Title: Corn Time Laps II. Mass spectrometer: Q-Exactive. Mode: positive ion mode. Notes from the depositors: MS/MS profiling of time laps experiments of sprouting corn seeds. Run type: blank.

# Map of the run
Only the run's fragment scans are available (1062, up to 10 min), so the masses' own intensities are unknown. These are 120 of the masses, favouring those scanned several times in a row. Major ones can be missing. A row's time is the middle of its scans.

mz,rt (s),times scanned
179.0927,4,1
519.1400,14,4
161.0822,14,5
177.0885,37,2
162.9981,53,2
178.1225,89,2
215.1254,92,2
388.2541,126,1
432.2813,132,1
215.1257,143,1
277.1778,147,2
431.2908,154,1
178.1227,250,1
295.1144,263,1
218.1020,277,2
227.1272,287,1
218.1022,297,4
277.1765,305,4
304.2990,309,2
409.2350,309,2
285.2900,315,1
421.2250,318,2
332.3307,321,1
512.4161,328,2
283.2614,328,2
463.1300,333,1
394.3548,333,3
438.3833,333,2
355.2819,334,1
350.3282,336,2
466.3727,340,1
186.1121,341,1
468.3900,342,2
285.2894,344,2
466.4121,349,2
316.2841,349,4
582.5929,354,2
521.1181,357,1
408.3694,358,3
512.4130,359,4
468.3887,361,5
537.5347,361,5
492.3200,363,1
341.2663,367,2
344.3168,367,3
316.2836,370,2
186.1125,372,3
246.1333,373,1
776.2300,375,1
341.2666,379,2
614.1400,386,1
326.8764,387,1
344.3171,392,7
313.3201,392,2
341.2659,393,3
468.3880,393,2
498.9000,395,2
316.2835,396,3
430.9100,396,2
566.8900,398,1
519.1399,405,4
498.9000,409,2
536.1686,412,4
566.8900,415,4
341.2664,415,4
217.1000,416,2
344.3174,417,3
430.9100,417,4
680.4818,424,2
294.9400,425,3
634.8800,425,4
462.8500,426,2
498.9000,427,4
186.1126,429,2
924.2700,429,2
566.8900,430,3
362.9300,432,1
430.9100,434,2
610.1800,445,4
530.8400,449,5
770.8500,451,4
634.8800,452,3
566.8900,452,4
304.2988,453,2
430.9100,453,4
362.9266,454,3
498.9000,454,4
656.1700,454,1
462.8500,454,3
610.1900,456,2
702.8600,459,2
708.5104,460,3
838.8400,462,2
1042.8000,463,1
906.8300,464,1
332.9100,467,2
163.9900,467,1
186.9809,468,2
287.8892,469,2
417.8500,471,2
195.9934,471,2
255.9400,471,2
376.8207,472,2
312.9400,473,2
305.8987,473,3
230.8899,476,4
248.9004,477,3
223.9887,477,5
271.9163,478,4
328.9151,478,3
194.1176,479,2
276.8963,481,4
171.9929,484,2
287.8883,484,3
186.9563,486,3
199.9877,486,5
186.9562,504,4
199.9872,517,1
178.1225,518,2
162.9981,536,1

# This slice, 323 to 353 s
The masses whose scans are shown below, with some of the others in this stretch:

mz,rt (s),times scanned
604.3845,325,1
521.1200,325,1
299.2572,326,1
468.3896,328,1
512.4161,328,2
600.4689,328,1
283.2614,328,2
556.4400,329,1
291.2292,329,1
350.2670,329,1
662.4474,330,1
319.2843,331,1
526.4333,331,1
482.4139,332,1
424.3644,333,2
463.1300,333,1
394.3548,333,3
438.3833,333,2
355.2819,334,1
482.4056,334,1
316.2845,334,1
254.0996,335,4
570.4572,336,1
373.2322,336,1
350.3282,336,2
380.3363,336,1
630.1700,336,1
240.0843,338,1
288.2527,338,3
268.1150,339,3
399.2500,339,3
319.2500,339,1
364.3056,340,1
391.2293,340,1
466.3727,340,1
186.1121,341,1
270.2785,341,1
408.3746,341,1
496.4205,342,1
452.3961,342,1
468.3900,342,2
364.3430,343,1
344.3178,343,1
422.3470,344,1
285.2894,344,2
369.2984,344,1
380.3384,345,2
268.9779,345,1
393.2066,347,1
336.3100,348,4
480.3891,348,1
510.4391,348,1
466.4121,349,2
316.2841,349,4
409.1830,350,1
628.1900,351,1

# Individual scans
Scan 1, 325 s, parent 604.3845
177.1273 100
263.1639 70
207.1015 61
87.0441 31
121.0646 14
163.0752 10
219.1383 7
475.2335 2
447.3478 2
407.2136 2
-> Likely Cc1cc(CCC(=O)OCCOCCOCCOC(=O)CCc2cc(C)c(O)c(C(C)(C)C)c2)cc(C(C)(C)C)c1O (C34H50O8, [M+NH4]+). Confidence 0.85.
Peak assignments: 87.0441: C4H7O2+; 121.0646: C8H9O+; 163.0752: C10H11O2+; 177.1273: C12H17O+; 207.1015: C12H15O3+; 219.1383: C14H19O2+; 263.1639: C16H23O3+
Structure candidates for C34H50O8 [M+NH4]+, most likely first: Cc1cc(CCC(=O)OCCOCCOCCOC(=O)CCc2cc(C)c(O)c(C(C)(C)C)c2)cc(C(C)(C)C)c1O, p=0.85; not listed, p=0.15

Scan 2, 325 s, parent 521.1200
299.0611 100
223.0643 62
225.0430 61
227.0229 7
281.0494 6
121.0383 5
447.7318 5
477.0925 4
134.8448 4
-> Likely siloxane background ion. Confidence 0.95.

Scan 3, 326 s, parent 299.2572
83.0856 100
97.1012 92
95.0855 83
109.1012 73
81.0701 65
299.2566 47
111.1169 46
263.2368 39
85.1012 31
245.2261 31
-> The ion is C18H35O3+. Confidence 1.00.
Peak assignments: 81.0701: C6H9+; 83.0856: C6H11+; 85.1012: C6H13+; 95.0855: C7H11+; 97.1012: C7H13+; 109.1012: C8H13+; 111.1169: C8H15+; 245.2261: C18H29+; 263.2368: C18H31O+; 299.2566: C18H35O3+ (precursor)

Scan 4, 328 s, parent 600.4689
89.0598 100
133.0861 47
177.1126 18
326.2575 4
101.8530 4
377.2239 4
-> Likely Polidocanol, CCCCCCCCCCCCOCCOCCOCCOCCOCCOCCOCCOCCOCCO or a close isomer (C30H62O10, [M+NH4]+). Confidence 0.87.
Peak assignments: 89.0598: C4H9O2+; 133.0861: C6H13O3+; 177.1126: C8H17O4+

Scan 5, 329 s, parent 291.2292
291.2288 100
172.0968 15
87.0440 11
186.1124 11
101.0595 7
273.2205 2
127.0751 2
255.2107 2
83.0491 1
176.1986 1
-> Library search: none. No formula scored well. Precursor loses H2O to 273.2205. Small ions: 87.0440 C4H7O2+.

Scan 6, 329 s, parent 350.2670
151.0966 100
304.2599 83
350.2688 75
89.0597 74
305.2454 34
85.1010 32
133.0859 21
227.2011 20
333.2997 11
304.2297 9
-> Best ion formula, uncertain: C19H37NNaO3+. Another ion of the same compound would help confirm this. Confidence 0.87.
Peak assignments: 85.1010: C6H13+; 227.2011: C14H27O2+; 304.2599: C18H35NNaO+; 305.2454: C18H34NaO2+; 350.2688: C19H37NNaO3+ (precursor)

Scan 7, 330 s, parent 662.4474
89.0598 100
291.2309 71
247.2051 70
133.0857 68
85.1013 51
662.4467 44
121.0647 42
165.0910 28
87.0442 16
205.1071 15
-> [M+NH4]+ of C34H60O11; best candidate, uncertain: CCCCCCCCCc1ccc(OCCOCCOCCOCCOCCOCCOCCOCCOCCC(=O)O)cc1. Confidence 0.55.
Peak assignments: 85.1013: C6H13+; 87.0442: C4H7O2+; 89.0598: C4H9O2+; 121.0647: C8H9O+; 133.0857: C6H13O3+; 165.0910: C10H13O2+; 205.1071: C9H17O5+; 247.2051: C17H27O+; 291.2309: C19H31O2+; 662.4467: C34H64NO11+ (precursor)
Structure candidates for C34H60O11 [M+NH4]+, most likely first: CCCCCCCCCc1ccc(OCCOCCOCCOCCOCCOCCOCCOCCOCCC(=O)O)cc1, p=0.55; CCCCCCCCCc1ccc(OCCOCCOCCOCCOCCOCCOCCOCCOCC(=O)OC)cc1, p=0.05; CCCCCCCCc1ccc(OCCOCCOCCOCCOCCOCCOCCOCCOCCOCC=O)cc1, p=0.03; not listed, p=0.37

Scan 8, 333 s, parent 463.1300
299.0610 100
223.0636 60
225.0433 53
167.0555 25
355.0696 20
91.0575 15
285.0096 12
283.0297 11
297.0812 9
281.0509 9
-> Likely siloxane background ion. Confidence 0.99.

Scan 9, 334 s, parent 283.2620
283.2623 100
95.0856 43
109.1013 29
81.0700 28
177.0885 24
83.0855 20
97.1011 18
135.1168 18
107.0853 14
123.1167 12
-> Tentative: FA 18:1 (C18H34O2, [M+H]+).
Peak assignments: 81.0700: C6H9+; 83.0855: C6H11+; 95.0856: C7H11+; 97.1011: C7H13+; 107.0853: C8H11+; 109.1013: C8H13+; 123.1167: C9H15+; 135.1168: C10H15+; 283.2623: C18H35O2+ (precursor)

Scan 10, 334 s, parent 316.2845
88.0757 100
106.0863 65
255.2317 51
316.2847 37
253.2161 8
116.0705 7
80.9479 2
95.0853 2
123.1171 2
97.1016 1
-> Likely N,N-bis(2-hydroxyethyl)tetradecanamide, CCCCCCCCCCCCCC(=O)N(CCO)CCO or a close isomer (C18H37NO3, [M+H]+). Confidence 0.72.
Peak assignments: 88.0757: C4H10NO+; 106.0863: C4H12NO2+; 116.0705: C5H10NO2+; 253.2161: C16H29O2+; 255.2317: C16H31O2+; 316.2847: C18H38NO3+ (precursor)

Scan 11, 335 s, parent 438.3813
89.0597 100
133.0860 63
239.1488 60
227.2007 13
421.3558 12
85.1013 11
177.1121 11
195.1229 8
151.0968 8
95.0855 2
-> Ion C23H52NO6+, likely [M+NH4]+ of C23H48O6; structure open. Confidence 0.94.
Peak assignments: 85.1013: C6H13+; 151.0968: C6H15O4+; 195.1229: C8H19O5+; 227.2007: C14H27O2+; 239.1488: C10H23O6+; 421.3558: C23H49O6+
Structure candidates for C23H48O6 [M+NH4]+, most likely first: 2-[2-[2-[2-(2-tridecoxyethoxy)ethoxy]ethoxy]ethoxy]ethanol, CCCCCCCCCCCCCOCCOCCOCCOCCOCCO, p=0.45; not listed, p=0.55

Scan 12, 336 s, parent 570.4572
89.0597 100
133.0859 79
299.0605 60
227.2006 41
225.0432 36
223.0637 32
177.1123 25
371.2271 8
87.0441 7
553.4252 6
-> Likely siloxane background ion. Confidence 0.95.

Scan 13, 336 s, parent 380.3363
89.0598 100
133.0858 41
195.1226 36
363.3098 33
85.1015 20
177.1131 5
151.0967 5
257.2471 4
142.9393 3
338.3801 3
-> Likely 3,6,9,12-Tetraoxatetracosan-1-ol, CCCCCCCCCCCCOCCOCCOCCOCCO or a close isomer (C20H42O5, [M+NH4]+). Confidence 0.82.
Peak assignments: 85.1015: C6H13+; 151.0967: C6H15O4+; 195.1226: C8H19O5+; 363.3098: C20H43O5+

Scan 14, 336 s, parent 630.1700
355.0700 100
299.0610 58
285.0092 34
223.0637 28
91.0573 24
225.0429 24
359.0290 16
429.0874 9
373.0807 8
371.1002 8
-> Likely siloxane background ion. Confidence 0.95.

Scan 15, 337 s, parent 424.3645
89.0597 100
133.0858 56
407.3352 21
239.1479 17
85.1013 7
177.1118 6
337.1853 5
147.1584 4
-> Likely Laureth-5, CCCCCCCCCCCCOCCOCCOCCOCCOCCO or a close isomer (C22H46O6, [M+NH4]+). Confidence 0.81.
Peak assignments: 85.1013: C6H13+; 239.1479: C10H23O6+; 407.3352: C22H47O6+

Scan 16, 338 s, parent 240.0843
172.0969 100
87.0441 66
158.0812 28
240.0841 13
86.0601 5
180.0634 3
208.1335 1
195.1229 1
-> Ion C9H15NNaO5+, likely [M+Na]+ of C9H15NO5; structure open. Confidence 0.89. Class: Carboxylic acids and derivatives. Another ion of the same compound would help confirm this.
Peak assignments: 86.0601: C4H8NO+; 87.0441: C4H7O2+; 158.0812: C7H12NO3+; 172.0969: C8H14NO3+; 240.0841: C9H15NNaO5+ (precursor)

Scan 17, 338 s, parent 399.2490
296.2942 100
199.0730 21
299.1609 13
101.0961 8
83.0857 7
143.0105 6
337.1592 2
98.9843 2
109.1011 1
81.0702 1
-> The ion is C18H40O7P+. A better scan would help confirm this.

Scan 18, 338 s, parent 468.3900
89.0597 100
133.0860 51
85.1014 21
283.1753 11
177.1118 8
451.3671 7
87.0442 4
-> Ion C24H54NO7+, likely [M+NH4]+ of C24H50O7; structure open. Confidence 0.83.
Peak assignments: 85.1014: C6H13+; 87.0442: C4H7O2+; 283.1753: C12H27O7+
Structure candidates for C24H50O7 [M+NH4]+, most likely first: Hexaethylene glycol monododecyl ether, CCCCCCCCCCCCOCCOCCOCCOCCOCCOCCO, p=0.38; CCCCCCCCCCC(C)OCCOCCOCCOCCOCCOCCO (in silico), p=0.05; not listed, p=0.57

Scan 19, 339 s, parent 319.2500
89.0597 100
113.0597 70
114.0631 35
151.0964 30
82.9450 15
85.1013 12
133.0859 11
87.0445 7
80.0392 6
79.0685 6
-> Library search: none. No formula scored well. Small ions: 89.0597 C4H9O2+, 87.0445 C4H7O2+, 85.1013 C6H13+.

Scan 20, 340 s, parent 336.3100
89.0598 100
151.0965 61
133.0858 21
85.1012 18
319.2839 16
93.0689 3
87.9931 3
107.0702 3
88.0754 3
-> Likely Triethylene Glycol Monododecyl Ether, CCCCCCCCCCCCOCCOCCOCCO or a close isomer (C18H38O4, [M+NH4]+). Confidence 0.72.
Peak assignments: 85.1012: C6H13+; 151.0965: C6H15O4+; 319.2839: C18H39O4+

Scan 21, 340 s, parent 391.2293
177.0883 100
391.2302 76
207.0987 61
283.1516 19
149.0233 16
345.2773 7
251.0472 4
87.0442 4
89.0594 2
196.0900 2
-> Likely Hexa(methoxymethyl)melamine, COCN(COC)c1nc(N(COC)COC)nc(N(COC)COC)n1 (C15H30N6O6, [M+H]+). Confidence 0.78.
Peak assignments: 149.0233: C8H5O3+; 283.1516: C13H21N3O4+•; 391.2302: C15H31N6O6+ (precursor)
Structure candidates for C15H30N6O6 [M+H]+, most likely first: Hexa(methoxymethyl)melamine, COCN(COC)c1nc(N(COC)COC)nc(N(COC)COC)n1, p=0.78; not listed, p=0.22

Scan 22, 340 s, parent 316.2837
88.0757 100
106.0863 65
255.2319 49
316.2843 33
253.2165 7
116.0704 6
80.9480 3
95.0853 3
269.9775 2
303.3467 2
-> Likely N,N-bis(2-hydroxyethyl)tetradecanamide, CCCCCCCCCCCCCC(=O)N(CCO)CCO or a close isomer (C18H37NO3, [M+H]+). Confidence 0.72.
Peak assignments: 88.0757: C4H10NO+; 106.0863: C4H12NO2+; 116.0704: C5H10NO2+; 253.2165: C16H29O2+; 255.2319: C16H31O2+; 316.2843: C18H38NO3+ (precursor)

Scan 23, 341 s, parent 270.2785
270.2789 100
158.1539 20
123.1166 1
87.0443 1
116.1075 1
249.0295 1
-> Ion C17H36NO+, likely [M+H]+ of C17H35NO; structure open. Confidence 0.75.
Peak assignments: 116.1075: C6H14NO+; 123.1166: C9H15+; 158.1539: C9H20NO+; 270.2789: C17H36NO+ (precursor)
Structure candidates for C17H35NO [M+H]+, most likely first: 7-methyl-N-octyloctanamide, CCCCCCCCNC(=O)CCCCCC(C)C, p=0.24; N-octylnonanamide, CCCCCCCCNC(=O)CCCCCCCC, p=0.10; Capsi-amide, CC(=O)NCCCCCCCCCCCCC(C)C, p=0.07; not listed, p=0.59

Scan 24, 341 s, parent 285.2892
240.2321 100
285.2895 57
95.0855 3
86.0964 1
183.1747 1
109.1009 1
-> N-[3-(Dimethylamino)propyl]dodecanamide, CCCCCCCCCCCC(=O)NCCCN(C)C or a close isomer (C17H36N2O, [M+H]+). Confidence 0.93.
Peak assignments: 240.2321: C15H30NO+; 285.2895: C17H37N2O+ (precursor)
Structure candidates for C17H36N2O [M+H]+, most likely first: N-[3-(Dimethylamino)propyl]dodecanamide, CCCCCCCCCCCC(=O)NCCCN(C)C, p=0.44; not listed, p=0.56

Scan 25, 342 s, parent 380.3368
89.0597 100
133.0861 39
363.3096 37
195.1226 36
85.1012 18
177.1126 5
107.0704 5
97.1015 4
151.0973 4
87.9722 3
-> Likely 3,6,9,12-Tetraoxatetracosan-1-ol, CCCCCCCCCCCCOCCOCCOCCOCCO or a close isomer (C20H42O5, [M+NH4]+). Confidence 0.83.
Peak assignments: 85.1012: C6H13+; 97.1015: C7H13+; 107.0704: C4H11O3+; 151.0973: C6H15O4+; 195.1226: C8H19O5+; 363.3096: C20H43O5+

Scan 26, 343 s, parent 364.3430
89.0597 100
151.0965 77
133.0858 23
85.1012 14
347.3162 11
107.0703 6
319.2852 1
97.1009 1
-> [M+NH4]+ of C20H42O4; a weak lead is 2-[2-(2-tetradecoxyethoxy)ethoxy]ethanol, CCCCCCCCCCCCCCOCCOCCOCCO or something close to it. Confidence 0.61.
Peak assignments: 85.1012: C6H13+; 107.0703: C4H11O3+; 151.0965: C6H15O4+; 347.3162: C20H43O4+

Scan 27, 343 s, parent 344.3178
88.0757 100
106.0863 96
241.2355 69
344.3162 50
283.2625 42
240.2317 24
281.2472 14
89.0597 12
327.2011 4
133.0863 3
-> Likely N,N-bis(2-hydroxyethyl)hexadecanamide, CCCCCCCCCCCCCCCC(=O)N(CCO)CCO or a close isomer (C20H41NO3, [M+H]+). Confidence 0.71.
Peak assignments: 88.0757: C4H10NO+; 106.0863: C4H12NO2+; 240.2317: C15H30NO+; 281.2472: C18H33O2+; 283.2625: C18H35O2+; 344.3162: C20H42NO3+ (precursor)

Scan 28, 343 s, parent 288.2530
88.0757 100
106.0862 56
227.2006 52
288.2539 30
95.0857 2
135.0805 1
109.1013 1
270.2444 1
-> Putatively Lauryl diethanolamide (C16H33NO3, [M+H]+): C(C)CCCCCCCCCC(=O)N(CCO)CCO The spectrum does not place double bonds or branches.
Peak assignments: 88.0757: C4H10NO+; 95.0857: C7H11+; 106.0862: C4H12NO2+; 109.1013: C8H13+; 227.2006: C14H27O2+; 270.2444: C16H32NO2+; 288.2539: C16H34NO3+ (precursor)

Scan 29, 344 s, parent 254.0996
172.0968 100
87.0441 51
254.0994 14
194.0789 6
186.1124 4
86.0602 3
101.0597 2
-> [M+Na]+ of C10H17NO5; best candidate, uncertain: 2-[acetyl(2-acetyloxyethyl)amino]ethyl acetate, CC(=O)OCCN(CCOC(C)=O)C(C)=O. Confidence 0.65.
Peak assignments: 87.0441: C4H7O2+; 172.0968: C8H14NO3+; 186.1124: C9H16NO3+; 194.0789: C8H13NNaO3+; 254.0994: C10H17NNaO5+ (precursor)
Structure candidates for C10H17NO5 [M+Na]+, most likely first: 2-[acetyl(2-acetyloxyethyl)amino]ethyl acetate, CC(=O)OCCN(CCOC(C)=O)C(C)=O, p=0.65; not listed, p=0.35

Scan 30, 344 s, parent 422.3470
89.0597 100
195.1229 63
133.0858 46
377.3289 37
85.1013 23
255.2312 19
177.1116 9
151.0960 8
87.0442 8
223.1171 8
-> Ion C22H48NO6+, likely [M+NH4]+ of C22H44O6; structure open. Confidence 0.92.
Peak assignments: 85.1013: C6H13+; 87.0442: C4H7O2+; 151.0960: C6H15O4+; 195.1229: C8H19O5+; 223.1171: C9H19O6+; 377.3289: C21H45O5+
Structure candidates for C22H44O6 [M+NH4]+, most likely first: CCCCCCCCCCCCCOCCOCCOCCOCCOC=O (in silico), p=0.12; not listed, p=0.88

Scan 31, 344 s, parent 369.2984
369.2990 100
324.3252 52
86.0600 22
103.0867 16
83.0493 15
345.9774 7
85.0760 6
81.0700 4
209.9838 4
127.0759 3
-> Elutes with scan 26, and the two masses fit one molecule, C20H42O4, as [M+NH4]+ there and [M+Na]+ here. That would make the ion C20H42NaO4+.

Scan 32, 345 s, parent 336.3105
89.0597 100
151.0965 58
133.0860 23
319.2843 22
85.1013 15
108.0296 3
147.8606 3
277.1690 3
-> Likely Triethylene Glycol Monododecyl Ether, CCCCCCCCCCCCOCCOCCOCCO or a close isomer (C18H38O4, [M+NH4]+). Confidence 0.72. Class: Organooxygen compounds.
Peak assignments: 85.1013: C6H13+; 151.0965: C6H15O4+; 319.2843: C18H39O4+

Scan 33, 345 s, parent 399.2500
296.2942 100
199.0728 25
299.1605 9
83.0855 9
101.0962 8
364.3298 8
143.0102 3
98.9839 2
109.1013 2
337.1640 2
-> Likely Tri(butoxyethyl)phosphate, CCCCOCCOP(=O)(OCCOCCCC)OCCOCCCC (C18H39O7P, [M+H]+).

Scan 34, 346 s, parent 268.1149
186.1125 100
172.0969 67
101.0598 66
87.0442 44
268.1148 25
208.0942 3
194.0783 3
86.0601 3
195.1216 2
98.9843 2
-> Ion C11H19NNaO5+, likely [M+Na]+ of C11H19NO5; structure open. Another ion of the same compound would help confirm this. Confidence 0.78.
Peak assignments: 87.0442: C4H7O2+; 101.0598: C5H9O2+; 172.0969: C8H14NO3+; 186.1125: C9H16NO3+; 268.1148: C11H19NNaO5+ (precursor)

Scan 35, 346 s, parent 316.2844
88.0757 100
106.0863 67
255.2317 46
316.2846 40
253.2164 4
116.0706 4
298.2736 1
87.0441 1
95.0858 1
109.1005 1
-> Likely N,N-bis(2-hydroxyethyl)tetradecanamide, CCCCCCCCCCCCCC(=O)N(CCO)CCO or a close isomer (C18H37NO3, [M+H]+). Confidence 0.73.
Peak assignments: 88.0757: C4H10NO+; 106.0863: C4H12NO2+; 255.2317: C16H31O2+; 316.2846: C18H38NO3+ (precursor)

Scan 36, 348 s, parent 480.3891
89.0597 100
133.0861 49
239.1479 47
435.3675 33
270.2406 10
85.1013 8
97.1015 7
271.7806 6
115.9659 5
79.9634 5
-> Best ion formula, uncertain: C25H54NO7+. Confidence 0.66.
Peak assignments: 85.1013: C6H13+; 97.1015: C7H13+; 239.1479: C10H23O6+; 435.3675: C24H51O6+

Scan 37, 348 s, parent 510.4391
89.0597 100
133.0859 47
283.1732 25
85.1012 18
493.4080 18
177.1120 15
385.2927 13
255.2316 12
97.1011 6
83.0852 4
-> Ion C27H60NO7+, likely [M+NH4]+ of C27H56O7; structure open. Confidence 0.96.
Peak assignments: 83.0852: C6H11+; 85.1012: C6H13+; 97.1011: C7H13+; 255.2316: C16H31O2+; 283.1732: C12H27O7+; 493.4080: C27H57O7+
Structure candidates for C27H56O7 [M+NH4]+, most likely first: CCCCCCCCCCCCCCCOCCOCCOCCOCCOCCOCCO, p=0.50; not listed, p=0.50

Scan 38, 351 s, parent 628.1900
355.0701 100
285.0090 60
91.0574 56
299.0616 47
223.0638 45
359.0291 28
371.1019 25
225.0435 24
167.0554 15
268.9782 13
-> Likely siloxane background ion. Confidence 0.95.

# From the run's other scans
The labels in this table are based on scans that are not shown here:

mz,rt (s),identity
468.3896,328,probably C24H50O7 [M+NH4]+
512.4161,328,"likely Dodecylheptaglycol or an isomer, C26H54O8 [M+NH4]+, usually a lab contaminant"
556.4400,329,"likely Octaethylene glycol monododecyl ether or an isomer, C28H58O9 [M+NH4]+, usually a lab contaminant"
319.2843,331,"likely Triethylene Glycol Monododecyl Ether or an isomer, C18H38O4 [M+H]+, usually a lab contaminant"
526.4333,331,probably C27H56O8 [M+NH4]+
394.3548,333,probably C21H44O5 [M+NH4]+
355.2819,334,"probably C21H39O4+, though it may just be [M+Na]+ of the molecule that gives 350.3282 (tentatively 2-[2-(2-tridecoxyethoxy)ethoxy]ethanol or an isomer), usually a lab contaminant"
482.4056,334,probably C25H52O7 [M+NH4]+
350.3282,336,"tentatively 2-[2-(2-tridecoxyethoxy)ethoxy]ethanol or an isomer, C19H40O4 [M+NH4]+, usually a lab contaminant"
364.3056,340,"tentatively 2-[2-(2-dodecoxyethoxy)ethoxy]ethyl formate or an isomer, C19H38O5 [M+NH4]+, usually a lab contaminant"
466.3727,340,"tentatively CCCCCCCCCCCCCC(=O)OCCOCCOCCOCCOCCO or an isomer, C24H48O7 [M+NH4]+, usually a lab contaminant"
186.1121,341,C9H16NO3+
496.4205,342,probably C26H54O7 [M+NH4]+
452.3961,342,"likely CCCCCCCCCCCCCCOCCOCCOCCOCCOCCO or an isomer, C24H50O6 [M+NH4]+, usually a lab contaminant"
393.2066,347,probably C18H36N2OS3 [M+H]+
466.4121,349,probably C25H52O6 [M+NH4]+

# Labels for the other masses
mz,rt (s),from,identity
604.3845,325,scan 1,"likely Cc1cc(CCC(=O)OCCOCCOCCOC(=O)CCc2cc(C)c(O)c(C(C)(C)C)c2)cc(C(C)(C)C)c1O, C34H50O8 [M+NH4]+, usually a lab contaminant"
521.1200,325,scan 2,probably a siloxane background ion
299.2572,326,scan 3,C18H35O3+
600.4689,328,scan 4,"likely Polidocanol or an isomer, C30H62O10 [M+NH4]+, usually a lab contaminant"
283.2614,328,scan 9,"tentatively FA 18:1 or an isomer, C18H34O2 [M+H]+"
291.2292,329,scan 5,unassigned
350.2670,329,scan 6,tentatively C19H37NNaO3+
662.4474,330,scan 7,"tentatively CCCCCCCCCc1ccc(OCCOCCOCCOCCOCCOCCOCCOCCOCCC(=O)O)cc1, C34H60O11 [M+NH4]+, usually a lab contaminant"
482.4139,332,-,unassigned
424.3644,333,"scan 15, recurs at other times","likely Laureth-5 or an isomer, C22H46O6 [M+NH4]+, usually a lab contaminant (perhaps background, or a peak's tail)"
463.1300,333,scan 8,probably a siloxane background ion
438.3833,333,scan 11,probably C23H48O6 [M+NH4]+
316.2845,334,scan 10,"likely N,N-bis(2-hydroxyethyl)tetradecanamide or an isomer, C18H37NO3 [M+H]+, usually a lab contaminant"
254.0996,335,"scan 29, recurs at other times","tentatively 2-[acetyl(2-acetyloxyethyl)amino]ethyl acetate, C10H17NO5 [M+Na]+, usually a lab contaminant (perhaps background, or a peak's tail)"
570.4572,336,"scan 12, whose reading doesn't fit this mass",unassigned
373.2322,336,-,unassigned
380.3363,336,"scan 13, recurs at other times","likely 3,6,9,12-Tetraoxatetracosan-1-ol or an isomer, C20H42O5 [M+NH4]+, usually a lab contaminant (perhaps background, or a peak's tail)"
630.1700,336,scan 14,probably a siloxane background ion
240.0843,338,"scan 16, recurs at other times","probably C9H15NO5 [M+Na]+ (perhaps background, or a peak's tail)"
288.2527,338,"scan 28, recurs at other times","putatively Lauryl diethanolamide or an isomer, C16H33NO3 [M+H]+, usually a lab contaminant (perhaps background, or a peak's tail)"
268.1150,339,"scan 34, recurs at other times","probably C11H19NO5 [M+Na]+ (perhaps background, or a peak's tail)"
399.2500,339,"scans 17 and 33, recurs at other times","likely Tri(butoxyethyl)phosphate, C18H39O7P [M+H]+, usually a lab contaminant (perhaps background, or a peak's tail)"
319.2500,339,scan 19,unassigned
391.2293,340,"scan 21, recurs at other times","likely Hexa(methoxymethyl)melamine, C15H30N6O6 [M+H]+, usually a lab contaminant (perhaps background, or a peak's tail)"
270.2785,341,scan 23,probably C17H35NO [M+H]+
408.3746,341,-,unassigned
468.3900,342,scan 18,probably C24H50O7 [M+NH4]+
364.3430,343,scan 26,"tentatively 2-[2-(2-tetradecoxyethoxy)ethoxy]ethanol or an isomer, C20H42O4 [M+NH4]+, usually a lab contaminant"
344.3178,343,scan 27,"likely N,N-bis(2-hydroxyethyl)hexadecanamide or an isomer, C20H41NO3 [M+H]+, usually a lab contaminant"
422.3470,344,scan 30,probably C22H44O6 [M+NH4]+
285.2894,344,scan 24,"N-[3-(Dimethylamino)propyl]dodecanamide or an isomer, C17H36N2O [M+H]+, usually a lab contaminant"
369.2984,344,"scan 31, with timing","probably [M+Na]+ of the molecule that gives 364.3430 (tentatively 2-[2-(2-tetradecoxyethoxy)ethoxy]ethanol or an isomer), usually a lab contaminant"
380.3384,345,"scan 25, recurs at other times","likely 3,6,9,12-Tetraoxatetracosan-1-ol or an isomer, C20H42O5 [M+NH4]+, usually a lab contaminant (perhaps background, or a peak's tail)"
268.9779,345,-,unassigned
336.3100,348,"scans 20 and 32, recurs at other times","likely Triethylene Glycol Monododecyl Ether or an isomer, C18H38O4 [M+NH4]+, usually a lab contaminant (perhaps background, or a peak's tail)"
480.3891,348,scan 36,tentatively C25H54NO7+
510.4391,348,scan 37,probably C27H56O7 [M+NH4]+
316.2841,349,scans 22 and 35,"likely N,N-bis(2-hydroxyethyl)tetradecanamide or an isomer, C18H37NO3 [M+H]+, usually a lab contaminant"
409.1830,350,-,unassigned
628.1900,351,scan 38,probably a siloxane background ion

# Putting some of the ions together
- At 343 s, 2 masses probably come from one molecule, tentatively 2-[2-(2-tetradecoxyethoxy)ethoxy]ethanol or an isomer (C20H42O4), usually a lab contaminant: 364.3430 [M+NH4]+ and 369.2984 [M+Na]+.